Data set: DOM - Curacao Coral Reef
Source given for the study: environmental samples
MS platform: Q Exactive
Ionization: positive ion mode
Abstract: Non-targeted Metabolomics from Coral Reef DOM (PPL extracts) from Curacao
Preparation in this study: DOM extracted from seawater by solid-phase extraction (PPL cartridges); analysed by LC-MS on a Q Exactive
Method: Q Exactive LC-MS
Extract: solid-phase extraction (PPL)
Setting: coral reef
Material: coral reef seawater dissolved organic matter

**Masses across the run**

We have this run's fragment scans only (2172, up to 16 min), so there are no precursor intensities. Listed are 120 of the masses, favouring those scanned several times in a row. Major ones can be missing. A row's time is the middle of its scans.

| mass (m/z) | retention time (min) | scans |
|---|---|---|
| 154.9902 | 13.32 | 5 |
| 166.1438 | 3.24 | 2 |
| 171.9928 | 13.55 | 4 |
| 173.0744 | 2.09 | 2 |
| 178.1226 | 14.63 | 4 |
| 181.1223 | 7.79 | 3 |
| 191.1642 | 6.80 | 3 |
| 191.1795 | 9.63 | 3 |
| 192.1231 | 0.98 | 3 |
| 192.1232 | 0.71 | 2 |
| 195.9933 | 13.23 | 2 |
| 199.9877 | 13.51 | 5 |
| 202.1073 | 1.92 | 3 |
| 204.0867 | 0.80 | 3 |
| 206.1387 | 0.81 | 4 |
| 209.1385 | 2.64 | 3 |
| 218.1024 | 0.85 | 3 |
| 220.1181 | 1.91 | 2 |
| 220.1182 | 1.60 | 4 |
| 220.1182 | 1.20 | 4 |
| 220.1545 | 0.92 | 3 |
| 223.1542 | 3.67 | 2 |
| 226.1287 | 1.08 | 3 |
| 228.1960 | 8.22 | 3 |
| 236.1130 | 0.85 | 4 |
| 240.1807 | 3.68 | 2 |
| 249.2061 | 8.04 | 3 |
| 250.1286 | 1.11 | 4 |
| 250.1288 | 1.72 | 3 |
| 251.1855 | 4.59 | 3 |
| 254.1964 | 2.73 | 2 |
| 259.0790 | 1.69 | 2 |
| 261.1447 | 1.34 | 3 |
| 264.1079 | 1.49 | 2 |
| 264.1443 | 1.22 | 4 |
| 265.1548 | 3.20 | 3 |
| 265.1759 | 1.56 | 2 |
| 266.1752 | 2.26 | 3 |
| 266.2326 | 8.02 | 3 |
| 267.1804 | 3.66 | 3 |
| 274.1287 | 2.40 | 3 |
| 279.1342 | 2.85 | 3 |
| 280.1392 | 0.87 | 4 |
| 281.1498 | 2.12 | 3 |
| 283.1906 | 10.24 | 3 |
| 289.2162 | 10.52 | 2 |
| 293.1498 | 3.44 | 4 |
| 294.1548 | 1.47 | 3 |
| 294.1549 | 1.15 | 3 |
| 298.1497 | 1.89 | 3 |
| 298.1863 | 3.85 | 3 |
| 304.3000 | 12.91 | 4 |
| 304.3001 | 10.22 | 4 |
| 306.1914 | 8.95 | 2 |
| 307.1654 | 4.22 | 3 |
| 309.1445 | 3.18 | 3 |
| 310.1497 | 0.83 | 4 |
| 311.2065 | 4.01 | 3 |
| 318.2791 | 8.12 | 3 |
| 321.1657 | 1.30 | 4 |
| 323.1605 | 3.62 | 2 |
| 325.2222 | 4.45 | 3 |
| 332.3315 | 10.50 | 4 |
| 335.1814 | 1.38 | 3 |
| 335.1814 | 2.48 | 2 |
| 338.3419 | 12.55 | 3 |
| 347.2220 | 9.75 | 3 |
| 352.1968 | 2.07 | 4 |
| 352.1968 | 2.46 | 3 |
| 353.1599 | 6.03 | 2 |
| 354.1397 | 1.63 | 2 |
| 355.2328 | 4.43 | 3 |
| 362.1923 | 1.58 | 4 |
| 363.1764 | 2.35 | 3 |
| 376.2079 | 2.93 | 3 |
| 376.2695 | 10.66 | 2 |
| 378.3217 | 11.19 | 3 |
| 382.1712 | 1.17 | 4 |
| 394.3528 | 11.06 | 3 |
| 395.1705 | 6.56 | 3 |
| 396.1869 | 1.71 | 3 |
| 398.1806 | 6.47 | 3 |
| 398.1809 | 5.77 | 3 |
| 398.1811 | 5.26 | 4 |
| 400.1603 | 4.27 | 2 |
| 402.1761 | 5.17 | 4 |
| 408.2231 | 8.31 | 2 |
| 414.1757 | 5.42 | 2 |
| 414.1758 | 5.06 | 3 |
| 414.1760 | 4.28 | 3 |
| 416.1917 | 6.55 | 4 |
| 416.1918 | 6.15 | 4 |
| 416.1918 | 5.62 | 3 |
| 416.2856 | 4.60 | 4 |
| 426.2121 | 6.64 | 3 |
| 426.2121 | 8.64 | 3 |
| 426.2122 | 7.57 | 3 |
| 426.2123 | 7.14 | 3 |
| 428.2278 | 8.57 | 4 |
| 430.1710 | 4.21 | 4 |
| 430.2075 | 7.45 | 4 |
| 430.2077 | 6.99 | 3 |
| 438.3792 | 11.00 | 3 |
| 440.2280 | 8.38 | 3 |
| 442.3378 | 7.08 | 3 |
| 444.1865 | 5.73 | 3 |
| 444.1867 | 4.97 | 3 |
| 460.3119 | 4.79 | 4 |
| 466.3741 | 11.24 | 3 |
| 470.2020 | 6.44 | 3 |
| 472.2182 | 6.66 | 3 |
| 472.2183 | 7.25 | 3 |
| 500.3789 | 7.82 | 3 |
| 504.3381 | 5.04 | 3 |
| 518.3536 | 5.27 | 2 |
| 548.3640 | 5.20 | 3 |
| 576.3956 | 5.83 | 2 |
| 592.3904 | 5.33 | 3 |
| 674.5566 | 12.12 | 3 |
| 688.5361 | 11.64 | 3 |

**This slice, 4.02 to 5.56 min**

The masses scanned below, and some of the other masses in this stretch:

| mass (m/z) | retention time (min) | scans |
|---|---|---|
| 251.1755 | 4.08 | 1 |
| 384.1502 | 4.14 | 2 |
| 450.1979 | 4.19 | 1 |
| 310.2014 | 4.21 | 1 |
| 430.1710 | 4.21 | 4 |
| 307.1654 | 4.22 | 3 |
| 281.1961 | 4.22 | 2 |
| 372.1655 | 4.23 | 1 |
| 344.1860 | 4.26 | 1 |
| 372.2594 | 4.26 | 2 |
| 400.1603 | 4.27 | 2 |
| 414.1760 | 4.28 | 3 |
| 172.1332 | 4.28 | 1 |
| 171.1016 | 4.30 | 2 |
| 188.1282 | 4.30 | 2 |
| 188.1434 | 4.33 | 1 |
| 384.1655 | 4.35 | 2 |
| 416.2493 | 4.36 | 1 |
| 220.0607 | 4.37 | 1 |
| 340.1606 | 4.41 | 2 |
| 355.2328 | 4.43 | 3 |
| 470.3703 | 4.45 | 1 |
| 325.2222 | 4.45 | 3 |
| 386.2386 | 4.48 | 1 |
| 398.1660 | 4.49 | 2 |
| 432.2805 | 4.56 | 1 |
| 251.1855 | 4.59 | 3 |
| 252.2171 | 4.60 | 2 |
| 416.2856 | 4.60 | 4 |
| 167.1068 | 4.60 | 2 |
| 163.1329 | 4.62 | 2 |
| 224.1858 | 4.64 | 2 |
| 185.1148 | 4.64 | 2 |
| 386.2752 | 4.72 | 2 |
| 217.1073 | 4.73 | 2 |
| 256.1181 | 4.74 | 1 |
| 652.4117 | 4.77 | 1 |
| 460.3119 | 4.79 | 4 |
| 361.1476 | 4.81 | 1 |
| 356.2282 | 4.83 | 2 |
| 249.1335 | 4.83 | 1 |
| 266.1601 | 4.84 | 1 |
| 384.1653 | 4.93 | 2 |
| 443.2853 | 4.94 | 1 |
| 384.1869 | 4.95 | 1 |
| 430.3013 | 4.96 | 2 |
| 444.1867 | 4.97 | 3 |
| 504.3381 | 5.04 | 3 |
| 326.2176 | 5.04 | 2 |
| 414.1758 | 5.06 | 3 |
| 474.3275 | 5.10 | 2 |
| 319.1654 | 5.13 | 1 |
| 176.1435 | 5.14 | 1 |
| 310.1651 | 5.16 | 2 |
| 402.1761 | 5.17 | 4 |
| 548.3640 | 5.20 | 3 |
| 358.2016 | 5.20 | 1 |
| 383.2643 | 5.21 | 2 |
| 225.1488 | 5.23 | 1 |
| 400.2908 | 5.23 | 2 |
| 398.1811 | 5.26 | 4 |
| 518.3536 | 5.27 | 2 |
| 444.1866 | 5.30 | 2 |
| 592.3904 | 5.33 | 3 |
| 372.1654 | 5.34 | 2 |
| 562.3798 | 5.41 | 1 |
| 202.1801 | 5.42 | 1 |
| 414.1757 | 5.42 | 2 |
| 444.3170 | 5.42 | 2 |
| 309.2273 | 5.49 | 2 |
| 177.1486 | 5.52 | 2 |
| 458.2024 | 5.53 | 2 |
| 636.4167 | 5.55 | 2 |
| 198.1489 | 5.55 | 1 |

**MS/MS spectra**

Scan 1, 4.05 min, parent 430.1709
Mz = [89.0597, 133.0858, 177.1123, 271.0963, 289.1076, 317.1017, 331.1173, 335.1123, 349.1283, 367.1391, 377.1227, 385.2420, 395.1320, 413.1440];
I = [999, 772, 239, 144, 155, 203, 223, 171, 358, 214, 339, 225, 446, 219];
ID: Likely formula C19H24O10 ([M+NH4]+, ion C19H28NO10+).
Peak formulas, by exact mass:
- 89.0597 = C4H9O2+
- 133.0858 = C6H13O3+
- 177.1123 = C8H17O4+
- 271.0963 = C16H15O4+
- 289.1076 = C16H17O5+
- 317.1017 = C17H17O6+
- 331.1173 = C18H19O6+
- 335.1123 = C17H19O7+
- 349.1283 = C18H21O7+
- 367.1391 = C18H23O8+
- 377.1227 = C19H21O8+
- 413.1440 = C19H25O10+

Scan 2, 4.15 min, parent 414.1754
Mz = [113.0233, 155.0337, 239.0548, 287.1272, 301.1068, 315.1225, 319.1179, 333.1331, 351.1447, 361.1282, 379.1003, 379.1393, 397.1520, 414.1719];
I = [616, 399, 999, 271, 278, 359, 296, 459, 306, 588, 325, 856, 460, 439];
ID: Likely formula C19H24O9 ([M+NH4]+, ion C19H28NO9+).
Peak formulas, by exact mass:
- 113.0233 = C5H5O3+
- 155.0337 = C7H7O4+
- 239.0548 = C11H11O6+
- 287.1272 = C17H19O4+
- 301.1068 = C17H17O5+
- 315.1225 = C18H19O5+
- 319.1179 = C17H19O6+
- 333.1331 = C18H21O6+
- 351.1447 = C18H23O7+
- 361.1282 = C19H21O7+
- 379.1393 = C19H23O8+
- 414.1719 = precursor

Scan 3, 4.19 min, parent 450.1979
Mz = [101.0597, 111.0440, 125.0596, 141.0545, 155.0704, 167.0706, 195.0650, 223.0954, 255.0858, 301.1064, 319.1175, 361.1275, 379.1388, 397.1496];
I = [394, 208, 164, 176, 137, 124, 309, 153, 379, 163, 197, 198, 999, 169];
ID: Ranked ion formulas (unconfirmed): C19H32NO11+ 0.76. If right, neutral C19H28O11, [M+NH4]+. If C19H32NO11+: fragment formulas: 397.1496 C19H25O9+, 379.1388 C19H23O8+, 361.1275 C19H21O7+, 319.1175 C17H19O6+, 301.1064 C17H17O5+, 255.0858 C12H15O6+, 195.0650 C10H11O4+, 167.0706 C9H11O3+, 155.0704 C8H11O3+, 141.0545 C7H9O3+, 125.0596 C7H9O2+, 111.0440 C6H7O2+, 101.0597 C5H9O2+. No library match.

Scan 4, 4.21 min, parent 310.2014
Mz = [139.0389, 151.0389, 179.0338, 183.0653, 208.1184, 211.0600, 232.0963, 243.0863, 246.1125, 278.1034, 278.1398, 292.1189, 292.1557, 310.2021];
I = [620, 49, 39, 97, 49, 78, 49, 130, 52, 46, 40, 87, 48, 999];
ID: Best ion formula, uncertain: C17H28NO4+.
Peak formulas, by exact mass:
- 139.0389 = C7H7O3+
- 151.0389 = C8H7O3+
- 183.0653 = C9H11O4+
- 310.2021 = precursor

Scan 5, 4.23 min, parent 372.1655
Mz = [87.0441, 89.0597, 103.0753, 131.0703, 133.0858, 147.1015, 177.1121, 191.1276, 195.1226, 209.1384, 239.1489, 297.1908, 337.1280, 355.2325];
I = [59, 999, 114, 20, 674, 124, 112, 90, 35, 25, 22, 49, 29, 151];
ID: Likely formula C17H22O8 ([M+NH4]+, ion C17H26NO8+).
Peak formulas, by exact mass:
- 87.0441 = C4H7O2+
- 89.0597 = C4H9O2+
- 103.0753 = C5H11O2+
- 133.0858 = C6H13O3+
- 147.1015 = C7H15O3+
- 177.1121 = C8H17O4+
- 191.1276 = C9H19O4+

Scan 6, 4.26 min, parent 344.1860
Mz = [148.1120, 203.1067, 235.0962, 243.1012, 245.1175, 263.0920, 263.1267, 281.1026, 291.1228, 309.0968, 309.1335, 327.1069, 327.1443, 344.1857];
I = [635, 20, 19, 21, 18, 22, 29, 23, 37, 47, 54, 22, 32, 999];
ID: Best ion formula, uncertain: C20H26NO4+.
Peak formulas, by exact mass:
- 148.1120 = C10H14N+
- 263.1267 = C15H19O4+
- 344.1857 = precursor

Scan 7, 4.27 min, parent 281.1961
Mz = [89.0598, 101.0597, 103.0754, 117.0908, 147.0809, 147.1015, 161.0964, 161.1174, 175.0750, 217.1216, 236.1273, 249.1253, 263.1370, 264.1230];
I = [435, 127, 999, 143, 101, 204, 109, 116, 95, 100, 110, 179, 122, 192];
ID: Fragments with one fitting formula: 161.1174 C8H17O3+, 147.1015 C7H15O3+, 117.0908 C6H13O2+, 103.0754 C5H11O2+, 89.0598 C4H9O2+. Ranked ion formulas (unconfirmed): C13H29O6+ 0.50. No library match.

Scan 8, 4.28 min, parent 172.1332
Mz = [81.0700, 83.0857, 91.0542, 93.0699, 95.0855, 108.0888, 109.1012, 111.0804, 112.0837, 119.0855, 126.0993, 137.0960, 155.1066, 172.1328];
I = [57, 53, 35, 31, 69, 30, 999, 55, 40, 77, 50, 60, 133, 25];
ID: Likely formula C9H14O2 ([M+NH4]+, ion C9H18NO2+).
Peak formulas, by exact mass:
- 81.0700 = C6H9+
- 83.0857 = C6H11+
- 95.0855 = C7H11+
- 109.1012 = C8H13+
- 111.0804 = C7H11O+
- 119.0855 = C9H11+
- 137.0960 = C9H13O+
- 155.1066 = C9H15O2+
- 172.1328 = precursor

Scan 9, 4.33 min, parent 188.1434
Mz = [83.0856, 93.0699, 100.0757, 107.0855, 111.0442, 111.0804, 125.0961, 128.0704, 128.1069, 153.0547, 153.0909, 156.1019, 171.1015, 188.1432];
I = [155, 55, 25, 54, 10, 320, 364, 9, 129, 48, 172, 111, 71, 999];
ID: Fragments with one fitting formula: 107.0855 C8H11+, 93.0699 C7H9+, 83.0856 C6H11+. No confident formula. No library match.

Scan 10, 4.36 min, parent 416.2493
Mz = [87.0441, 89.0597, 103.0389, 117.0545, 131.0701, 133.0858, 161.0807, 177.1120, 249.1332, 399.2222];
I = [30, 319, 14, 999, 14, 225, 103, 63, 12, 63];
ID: [M+NH4]+ of C17H34O10; a weak lead is COC(=O)COCCOCCOCCOCCOCCOCCOCCO or something close to it. Likely class: Carboxylic acids and derivatives.
Candidates for C17H34O10 [M+NH4]+, with the chance of each:
- COC(=O)COCCOCCOCCOCCOCCOCCOCCO: 0.38
- other: 0.62
Peak formulas, by exact mass:
- 89.0597 = C4H9O2+
- 117.0545 = C5H9O3+
- 133.0858 = C6H13O3+
- 161.0807 = C7H13O4+
- 177.1120 = C8H17O4+
- 399.2222 = C17H35O10+

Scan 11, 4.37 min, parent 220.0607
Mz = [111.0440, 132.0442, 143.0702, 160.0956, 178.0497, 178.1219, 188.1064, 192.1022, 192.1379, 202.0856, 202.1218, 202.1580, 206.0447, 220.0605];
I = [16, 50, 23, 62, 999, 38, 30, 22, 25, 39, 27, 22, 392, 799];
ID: Best ion formula, uncertain: C11H10NO4+. This spectrum alone may not be enough to confirm it.
Peak formulas, by exact mass:
- 132.0442 = C8H6NO+
- 178.0497 = C9H8NO3+
- 206.0447 = C10H8NO4+
- 220.0605 = precursor

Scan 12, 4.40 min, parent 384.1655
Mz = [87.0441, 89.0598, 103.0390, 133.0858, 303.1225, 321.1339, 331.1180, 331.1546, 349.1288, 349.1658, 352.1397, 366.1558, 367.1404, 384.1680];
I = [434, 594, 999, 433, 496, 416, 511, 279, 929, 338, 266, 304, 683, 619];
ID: Neutral losses: H2O to 366.1558, CH4O to 352.1397, H2O + NH3 to 349.1288. Fragments with one fitting formula: 133.0858 C6H13O3+, 103.0390 C4H7O3+, 89.0598 C4H9O2+, 87.0441 C4H7O2+. No confident formula. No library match.

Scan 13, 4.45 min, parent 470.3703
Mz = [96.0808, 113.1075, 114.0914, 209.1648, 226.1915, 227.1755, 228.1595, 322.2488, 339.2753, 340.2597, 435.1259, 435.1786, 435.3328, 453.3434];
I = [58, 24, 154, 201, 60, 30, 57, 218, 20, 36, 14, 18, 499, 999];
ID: Tentatively O=C1CCCCCNC(=O)CCCCCNC(=O)CCCCCNC(=O)CCCCCN1 (C24H44N4O4, [M+NH4]+). Likely class: Lactams.
Candidates for C24H44N4O4 [M+NH4]+, with the chance of each:
- O=C1CCCCCNC(=O)CCCCCNC(=O)CCCCCNC(=O)CCCCCN1: 0.63
- other: 0.37
Peak formulas, by exact mass:
- 96.0808 = C6H10N+
- 114.0914 = C6H12NO+
- 209.1648 = C12H21N2O+
- 226.1915 = C12H24N3O+
- 228.1595 = C12H22NO3+
- 322.2488 = C18H32N3O2+
- 435.3328 = C24H43N4O3+
- 453.3434 = C24H45N4O4+

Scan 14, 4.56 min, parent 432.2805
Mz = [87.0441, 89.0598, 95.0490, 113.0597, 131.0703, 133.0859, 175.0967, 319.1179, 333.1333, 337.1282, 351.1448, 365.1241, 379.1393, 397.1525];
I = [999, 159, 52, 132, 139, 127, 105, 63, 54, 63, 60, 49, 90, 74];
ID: Likely Nonaethylene glycol, OCCOCCOCCOCCOCCOCCOCCOCCOCCO or a close isomer (C18H38O10, [M+NH4]+).
Candidates for C18H38O10 [M+NH4]+, with the chance of each:
- Nonaethylene glycol, OCCOCCOCCOCCOCCOCCOCCOCCOCCO: 0.37
- other: 0.63
Peak formulas, by exact mass:
- 87.0441 = C4H7O2+
- 89.0598 = C4H9O2+
- 95.0490 = C6H7O+
- 113.0597 = C6H9O2+
- 131.0703 = C6H11O3+
- 133.0859 = C6H13O3+
- 175.0967 = C8H15O4+

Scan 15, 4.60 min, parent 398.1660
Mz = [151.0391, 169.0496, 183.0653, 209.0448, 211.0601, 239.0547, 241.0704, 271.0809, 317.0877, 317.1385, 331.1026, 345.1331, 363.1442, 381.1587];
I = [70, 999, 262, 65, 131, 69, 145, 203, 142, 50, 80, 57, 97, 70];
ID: Likely formula C15H24O11 ([M+NH4]+, ion C15H28NO11+).
Peak formulas, by exact mass:
- 151.0391 = C8H7O3+
- 169.0496 = C8H9O4+
- 183.0653 = C9H11O4+
- 209.0448 = C10H9O5+
- 211.0601 = C10H11O5+
- 271.0809 = C12H15O7+
- 331.1026 = C14H19O9+

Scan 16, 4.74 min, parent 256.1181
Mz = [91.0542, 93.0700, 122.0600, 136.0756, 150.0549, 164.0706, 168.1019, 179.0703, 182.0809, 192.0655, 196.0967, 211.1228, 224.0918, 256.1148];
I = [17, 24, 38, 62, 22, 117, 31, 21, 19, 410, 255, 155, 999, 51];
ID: Ion formula C12H18NO5+; adduct and structure open.
Peak formulas, by exact mass:
- 136.0756 = C8H10NO+
- 164.0706 = C9H10NO2+
- 192.0655 = C10H10NO3+
- 196.0967 = C10H14NO3+
- 224.0918 = C11H14NO4+

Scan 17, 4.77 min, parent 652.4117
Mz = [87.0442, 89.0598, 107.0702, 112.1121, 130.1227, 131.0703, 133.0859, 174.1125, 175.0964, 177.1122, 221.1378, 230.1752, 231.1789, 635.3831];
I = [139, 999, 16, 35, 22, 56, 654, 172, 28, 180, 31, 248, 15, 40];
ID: Best ion formula, uncertain: C28H62NO15+. Likely class: Organooxygen compounds.
Peak formulas, by exact mass:
- 87.0442 = C4H7O2+
- 89.0598 = C4H9O2+
- 131.0703 = C6H11O3+
- 133.0859 = C6H13O3+
- 174.1125 = C8H16NO3+
- 177.1122 = C8H17O4+
- 230.1752 = C12H24NO3+

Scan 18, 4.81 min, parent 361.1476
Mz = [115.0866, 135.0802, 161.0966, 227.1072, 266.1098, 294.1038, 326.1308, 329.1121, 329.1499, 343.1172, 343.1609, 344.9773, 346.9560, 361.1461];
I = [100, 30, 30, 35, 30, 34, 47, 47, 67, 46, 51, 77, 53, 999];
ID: Best ion formula, uncertain: C14H26NaO9+. Another ion of the same compound would help confirm this.

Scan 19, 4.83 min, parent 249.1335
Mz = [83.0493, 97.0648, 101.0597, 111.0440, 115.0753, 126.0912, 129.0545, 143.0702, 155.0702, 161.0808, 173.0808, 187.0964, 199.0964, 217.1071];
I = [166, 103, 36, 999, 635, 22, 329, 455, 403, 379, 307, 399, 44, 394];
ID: Likely formula C11H20O6 ([M+H]+, ion C11H21O6+).
Candidates for C11H20O6 [M+H]+, with the chance of each:
- 6-O-[2-(2-hydroxyethoxy)ethyl] 1-O-methyl hexanedioate, COC(=O)CCCCC(=O)OCCOCCO (in silico): 0.13
- O=C(O)CCCCCC(=O)OCCOCCO (in silico): 0.04
- other: 0.83
Peak formulas, by exact mass:
- 83.0493 = C5H7O+
- 97.0648 = C6H9O+
- 111.0440 = C6H7O2+
- 115.0753 = C6H11O2+
- 129.0545 = C6H9O3+
- 143.0702 = C7H11O3+
- 155.0702 = C8H11O3+
- 161.0808 = C7H13O4+
- 173.0808 = C8H13O4+
- 187.0964 = C9H15O4+
- 199.0964 = C10H15O4+
- 217.1071 = C10H17O5+

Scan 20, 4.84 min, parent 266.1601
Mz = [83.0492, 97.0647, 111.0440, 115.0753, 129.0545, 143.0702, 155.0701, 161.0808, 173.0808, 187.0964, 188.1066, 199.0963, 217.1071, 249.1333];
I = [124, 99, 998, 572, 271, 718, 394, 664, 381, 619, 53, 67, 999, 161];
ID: Comes out with scan 19, and the two masses fit one molecule, C11H20O6, as [M+H]+ there and [M+NH4]+ here. So this ion is probably C11H24NO6+.
Candidates for C11H20O6 [M+NH4]+, with the chance of each:
- 6-O-[2-(2-hydroxyethoxy)ethyl] 1-O-methyl hexanedioate, COC(=O)CCCCC(=O)OCCOCCO (in silico): 0.15
- O=C(O)CCCCCC(=O)OCCOCCO (in silico): 0.03
- other: 0.82
Peak formulas, by exact mass:
- 83.0492 = C5H7O+
- 97.0647 = C6H9O+
- 111.0440 = C6H7O2+
- 115.0753 = C6H11O2+
- 129.0545 = C6H9O3+
- 143.0702 = C7H11O3+
- 155.0701 = C8H11O3+
- 161.0808 = C7H13O4+
- 173.0808 = C8H13O4+
- 187.0964 = C9H15O4+
- 199.0963 = C10H15O4+
- 217.1071 = C10H17O5+
- 249.1333 = C11H21O6+

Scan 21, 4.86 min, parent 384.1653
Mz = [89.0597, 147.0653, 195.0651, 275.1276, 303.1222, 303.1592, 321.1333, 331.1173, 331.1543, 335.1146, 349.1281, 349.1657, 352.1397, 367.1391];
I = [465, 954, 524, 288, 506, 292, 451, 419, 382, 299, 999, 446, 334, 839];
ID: Ion formula C18H26NO8+; adduct and structure open.
Peak formulas, by exact mass:
- 89.0597 = C4H9O2+
- 147.0653 = C6H11O4+
- 195.0651 = C10H11O4+
- 275.1276 = C16H19O4+
- 303.1222 = C17H19O5+
- 321.1333 = C17H21O6+
- 331.1173 = C18H19O6+
- 349.1281 = C18H21O7+
- 352.1397 = C17H22NO7+
- 367.1391 = C18H23O8+

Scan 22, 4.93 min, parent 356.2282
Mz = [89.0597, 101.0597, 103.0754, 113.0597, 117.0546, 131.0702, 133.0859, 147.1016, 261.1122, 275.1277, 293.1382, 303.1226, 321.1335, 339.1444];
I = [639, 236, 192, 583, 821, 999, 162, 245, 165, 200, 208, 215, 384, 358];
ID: Likely formula C15H30O8 ([M+NH4]+, ion C15H34NO8+).
Peak formulas, by exact mass:
- 89.0597 = C4H9O2+
- 101.0597 = C5H9O2+
- 103.0754 = C5H11O2+
- 113.0597 = C6H9O2+
- 117.0546 = C5H9O3+
- 131.0702 = C6H11O3+
- 133.0859 = C6H13O3+
- 147.1016 = C7H15O3+

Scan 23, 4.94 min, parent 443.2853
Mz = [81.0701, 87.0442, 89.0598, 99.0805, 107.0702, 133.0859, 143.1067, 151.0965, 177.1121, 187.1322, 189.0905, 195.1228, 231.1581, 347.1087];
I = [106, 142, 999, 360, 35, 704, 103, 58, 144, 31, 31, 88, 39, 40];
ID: Likely formula C20H42O10 ([M+H]+, ion C20H43O10+). Likely class: Organooxygen compounds.
Candidates for C20H42O10 [M+H]+, with the chance of each:
- CCC(CO)(COCCOCCOCCO)COCCOCCOCCOCCO (in silico): 0.08
- CCC(COCCOCCO)(COCCOCCO)COCCOCCOCCO: 0.07
- CCC(O)COCCOCCOCCOCCOCCOCCOCCOCCO: 0.04
- OCCOCCOCCOCCOCCCCC(O)COCCOCCOCCO (in silico): 0.03
- other: 0.78
Peak formulas, by exact mass:
- 81.0701 = C6H9+
- 87.0442 = C4H7O2+
- 89.0598 = C4H9O2+
- 99.0805 = C6H11O+
- 133.0859 = C6H13O3+
- 143.1067 = C8H15O2+
- 151.0965 = C6H15O4+
- 177.1121 = C8H17O4+
- 195.1228 = C8H19O5+

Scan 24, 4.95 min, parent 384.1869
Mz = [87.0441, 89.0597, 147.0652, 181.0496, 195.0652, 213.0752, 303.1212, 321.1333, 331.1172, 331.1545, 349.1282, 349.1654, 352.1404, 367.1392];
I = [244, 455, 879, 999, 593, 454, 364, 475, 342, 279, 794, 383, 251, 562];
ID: Best ion formula, uncertain: C15H30NO10+. Much of the strong signal is not assigned to this ion.

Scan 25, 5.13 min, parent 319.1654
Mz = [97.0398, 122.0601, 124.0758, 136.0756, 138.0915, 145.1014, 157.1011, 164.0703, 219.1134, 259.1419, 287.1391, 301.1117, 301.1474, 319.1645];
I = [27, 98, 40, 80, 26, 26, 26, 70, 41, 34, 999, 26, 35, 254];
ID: Likely formula C17H22N2O4 ([M+H]+, ion C17H23N2O4+).
Peak formulas, by exact mass:
- 122.0601 = C7H8NO+
- 136.0756 = C8H10NO+
- 164.0703 = C9H10NO2+
- 219.1134 = C12H15N2O2+
- 287.1391 = C16H19N2O3+
- 319.1645 = precursor

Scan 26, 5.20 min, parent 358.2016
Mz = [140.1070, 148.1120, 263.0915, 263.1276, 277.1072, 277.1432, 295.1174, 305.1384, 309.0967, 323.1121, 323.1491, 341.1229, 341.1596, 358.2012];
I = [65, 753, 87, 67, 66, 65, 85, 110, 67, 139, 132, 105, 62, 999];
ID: Fragments with one fitting formula: 148.1120 C10H14N+, 140.1070 C8H14NO+. Ranked ion formulas (unconfirmed): C21H28NO4+ 0.15. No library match.

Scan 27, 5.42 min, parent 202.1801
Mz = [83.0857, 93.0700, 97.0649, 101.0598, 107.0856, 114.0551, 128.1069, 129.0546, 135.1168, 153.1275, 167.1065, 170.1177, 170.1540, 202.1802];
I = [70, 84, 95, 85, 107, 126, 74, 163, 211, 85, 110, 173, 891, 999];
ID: Likely formula C11H23NO2 ([M+H]+, ion C11H24NO2+).
Peak formulas, by exact mass:
- 83.0857 = C6H11+
- 93.0700 = C7H9+
- 97.0649 = C6H9O+
- 101.0598 = C5H9O2+
- 107.0856 = C8H11+
- 128.1069 = C7H14NO+
- 135.1168 = C10H15+
- 153.1275 = C10H17O+
- 170.1540 = C10H20NO+
- 202.1802 = precursor

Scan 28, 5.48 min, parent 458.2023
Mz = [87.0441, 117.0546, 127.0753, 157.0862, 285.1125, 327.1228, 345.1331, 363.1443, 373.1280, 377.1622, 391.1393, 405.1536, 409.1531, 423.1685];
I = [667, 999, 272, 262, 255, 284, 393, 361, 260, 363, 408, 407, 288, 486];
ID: Likely formula C21H28O10 ([M+NH4]+, ion C21H32NO10+).
Peak formulas, by exact mass:
- 87.0441 = C4H7O2+
- 117.0546 = C5H9O3+
- 127.0753 = C7H11O2+
- 157.0862 = C8H13O3+
- 327.1228 = C19H19O5+
- 345.1331 = C19H21O6+
- 363.1443 = C19H23O7+
- 373.1280 = C20H21O7+
- 391.1393 = C20H23O8+
- 405.1536 = C21H25O8+

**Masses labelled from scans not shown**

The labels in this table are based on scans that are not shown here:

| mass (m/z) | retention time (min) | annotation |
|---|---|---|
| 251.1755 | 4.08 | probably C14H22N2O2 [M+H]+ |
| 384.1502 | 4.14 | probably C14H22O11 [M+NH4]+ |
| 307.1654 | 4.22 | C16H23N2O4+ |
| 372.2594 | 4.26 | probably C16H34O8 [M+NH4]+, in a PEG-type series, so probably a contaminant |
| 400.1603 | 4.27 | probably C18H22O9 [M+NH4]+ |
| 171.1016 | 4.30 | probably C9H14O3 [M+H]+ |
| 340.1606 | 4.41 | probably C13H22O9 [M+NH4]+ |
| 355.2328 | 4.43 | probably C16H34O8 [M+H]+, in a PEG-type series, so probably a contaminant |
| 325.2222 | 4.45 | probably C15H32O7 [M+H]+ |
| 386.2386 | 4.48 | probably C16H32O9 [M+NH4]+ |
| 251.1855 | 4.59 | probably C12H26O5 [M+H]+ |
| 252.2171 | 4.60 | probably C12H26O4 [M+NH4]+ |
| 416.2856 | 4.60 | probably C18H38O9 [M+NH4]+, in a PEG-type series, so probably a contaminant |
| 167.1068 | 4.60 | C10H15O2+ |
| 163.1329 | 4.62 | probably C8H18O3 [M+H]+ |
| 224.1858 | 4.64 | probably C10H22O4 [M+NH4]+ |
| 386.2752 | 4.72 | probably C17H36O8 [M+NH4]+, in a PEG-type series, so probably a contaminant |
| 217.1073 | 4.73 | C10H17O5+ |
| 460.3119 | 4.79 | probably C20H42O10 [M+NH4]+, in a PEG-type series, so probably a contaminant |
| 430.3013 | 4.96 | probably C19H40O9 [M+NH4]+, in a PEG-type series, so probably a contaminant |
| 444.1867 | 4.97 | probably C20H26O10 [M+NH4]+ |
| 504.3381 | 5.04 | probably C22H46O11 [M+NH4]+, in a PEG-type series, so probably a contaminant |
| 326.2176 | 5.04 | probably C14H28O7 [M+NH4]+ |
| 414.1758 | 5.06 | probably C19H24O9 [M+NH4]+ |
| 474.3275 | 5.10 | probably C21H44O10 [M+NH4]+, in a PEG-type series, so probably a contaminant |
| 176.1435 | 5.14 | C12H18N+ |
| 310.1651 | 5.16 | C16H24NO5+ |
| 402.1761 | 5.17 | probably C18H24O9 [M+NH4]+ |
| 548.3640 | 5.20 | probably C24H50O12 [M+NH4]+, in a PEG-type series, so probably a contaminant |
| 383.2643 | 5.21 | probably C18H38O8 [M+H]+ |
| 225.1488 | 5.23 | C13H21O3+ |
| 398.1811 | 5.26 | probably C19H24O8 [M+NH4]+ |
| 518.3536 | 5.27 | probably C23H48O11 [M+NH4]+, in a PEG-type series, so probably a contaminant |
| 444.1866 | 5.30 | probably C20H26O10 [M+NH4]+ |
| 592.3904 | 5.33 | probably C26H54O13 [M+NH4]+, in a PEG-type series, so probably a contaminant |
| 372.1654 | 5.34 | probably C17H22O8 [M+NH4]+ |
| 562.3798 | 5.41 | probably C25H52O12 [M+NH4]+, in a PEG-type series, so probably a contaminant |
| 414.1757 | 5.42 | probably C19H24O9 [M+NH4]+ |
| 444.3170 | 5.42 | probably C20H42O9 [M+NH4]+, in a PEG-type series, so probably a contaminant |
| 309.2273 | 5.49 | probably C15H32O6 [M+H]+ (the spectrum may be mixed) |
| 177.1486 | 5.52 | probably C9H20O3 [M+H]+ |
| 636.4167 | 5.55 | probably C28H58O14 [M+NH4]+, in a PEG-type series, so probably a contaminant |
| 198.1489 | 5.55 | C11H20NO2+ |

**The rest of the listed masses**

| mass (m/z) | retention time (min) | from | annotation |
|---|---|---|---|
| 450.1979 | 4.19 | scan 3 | unknown |
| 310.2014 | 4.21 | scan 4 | tentatively C17H28NO4+ |
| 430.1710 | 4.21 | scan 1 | probably C19H24O10 [M+NH4]+ |
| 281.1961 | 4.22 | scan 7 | unknown |
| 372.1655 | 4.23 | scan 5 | probably C17H22O8 [M+NH4]+ |
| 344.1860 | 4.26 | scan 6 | tentatively C20H26NO4+ |
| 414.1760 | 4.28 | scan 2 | probably C19H24O9 [M+NH4]+ |
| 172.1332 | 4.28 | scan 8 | probably C9H14O2 [M+NH4]+ |
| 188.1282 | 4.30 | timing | probably [M+NH4]+ of the molecule that gives 171.1016 (C9H14O3) |
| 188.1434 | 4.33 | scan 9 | unknown |
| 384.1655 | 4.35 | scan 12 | unknown |
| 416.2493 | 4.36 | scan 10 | tentatively COC(=O)COCCOCCOCCOCCOCCOCCOCCO or an isomer, C17H34O10 [M+NH4]+, usually a lab contaminant |
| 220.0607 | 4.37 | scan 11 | tentatively C11H10NO4+ |
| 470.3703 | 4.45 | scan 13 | tentatively O=C1CCCCCNC(=O)CCCCCNC(=O)CCCCCNC(=O)CCCCCN1, C24H44N4O4 [M+NH4]+, usually a lab contaminant |
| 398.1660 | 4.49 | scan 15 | probably C15H24O11 [M+NH4]+ |
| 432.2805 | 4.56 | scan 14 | likely Nonaethylene glycol or an isomer, C18H38O10 [M+NH4]+, usually a lab contaminant |
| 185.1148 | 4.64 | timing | probably [M+Na]+ of the molecule that gives 163.1329 (C8H18O3) |
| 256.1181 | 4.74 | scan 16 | C12H18NO5+ |
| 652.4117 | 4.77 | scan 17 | tentatively C28H62NO15+, in a PEG-type series, so probably a contaminant |
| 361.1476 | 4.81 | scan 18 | tentatively C14H26NaO9+ |
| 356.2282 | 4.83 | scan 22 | probably C15H30O8 [M+NH4]+, in a PEG-type series, so probably a contaminant |
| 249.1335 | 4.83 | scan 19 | probably C11H20O6 [M+H]+ |
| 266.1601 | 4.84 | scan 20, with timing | probably [M+NH4]+ of the molecule that gives 249.1335 (C11H20O6) |
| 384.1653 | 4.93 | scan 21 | C18H26NO8+ |
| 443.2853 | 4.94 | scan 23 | probably C20H42O10 [M+H]+, in a PEG-type series, so probably a contaminant |
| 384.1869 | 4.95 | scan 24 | tentatively C15H30NO10+ (the spectrum may be mixed) |
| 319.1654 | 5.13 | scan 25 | probably C17H22N2O4 [M+H]+ |
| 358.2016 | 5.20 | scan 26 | unknown |
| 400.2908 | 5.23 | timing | probably [M+NH4]+ of the molecule that gives 383.2643 (C18H38O8) |
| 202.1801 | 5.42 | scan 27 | probably C11H23NO2 [M+H]+ |
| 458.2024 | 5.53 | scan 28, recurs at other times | probably C21H28O10 [M+NH4]+ (perhaps background, or a peak's tail) |

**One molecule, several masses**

- At 4.30 min, 2 masses probably come from one molecule, C9H14O3: 171.1016 [M+H]+ and 188.1282 [M+NH4]+.
- At 4.62 min, 2 masses probably come from one molecule, C8H18O3: 163.1329 [M+H]+ and 185.1148 [M+Na]+.
- At 4.83 min, 2 masses probably come from one molecule, C11H20O6: 249.1335 [M+H]+ and 266.1601 [M+NH4]+.
- At 5.21 min, 2 masses probably come from one molecule, C18H38O8: 383.2643 [M+H]+ and 400.2908 [M+NH4]+.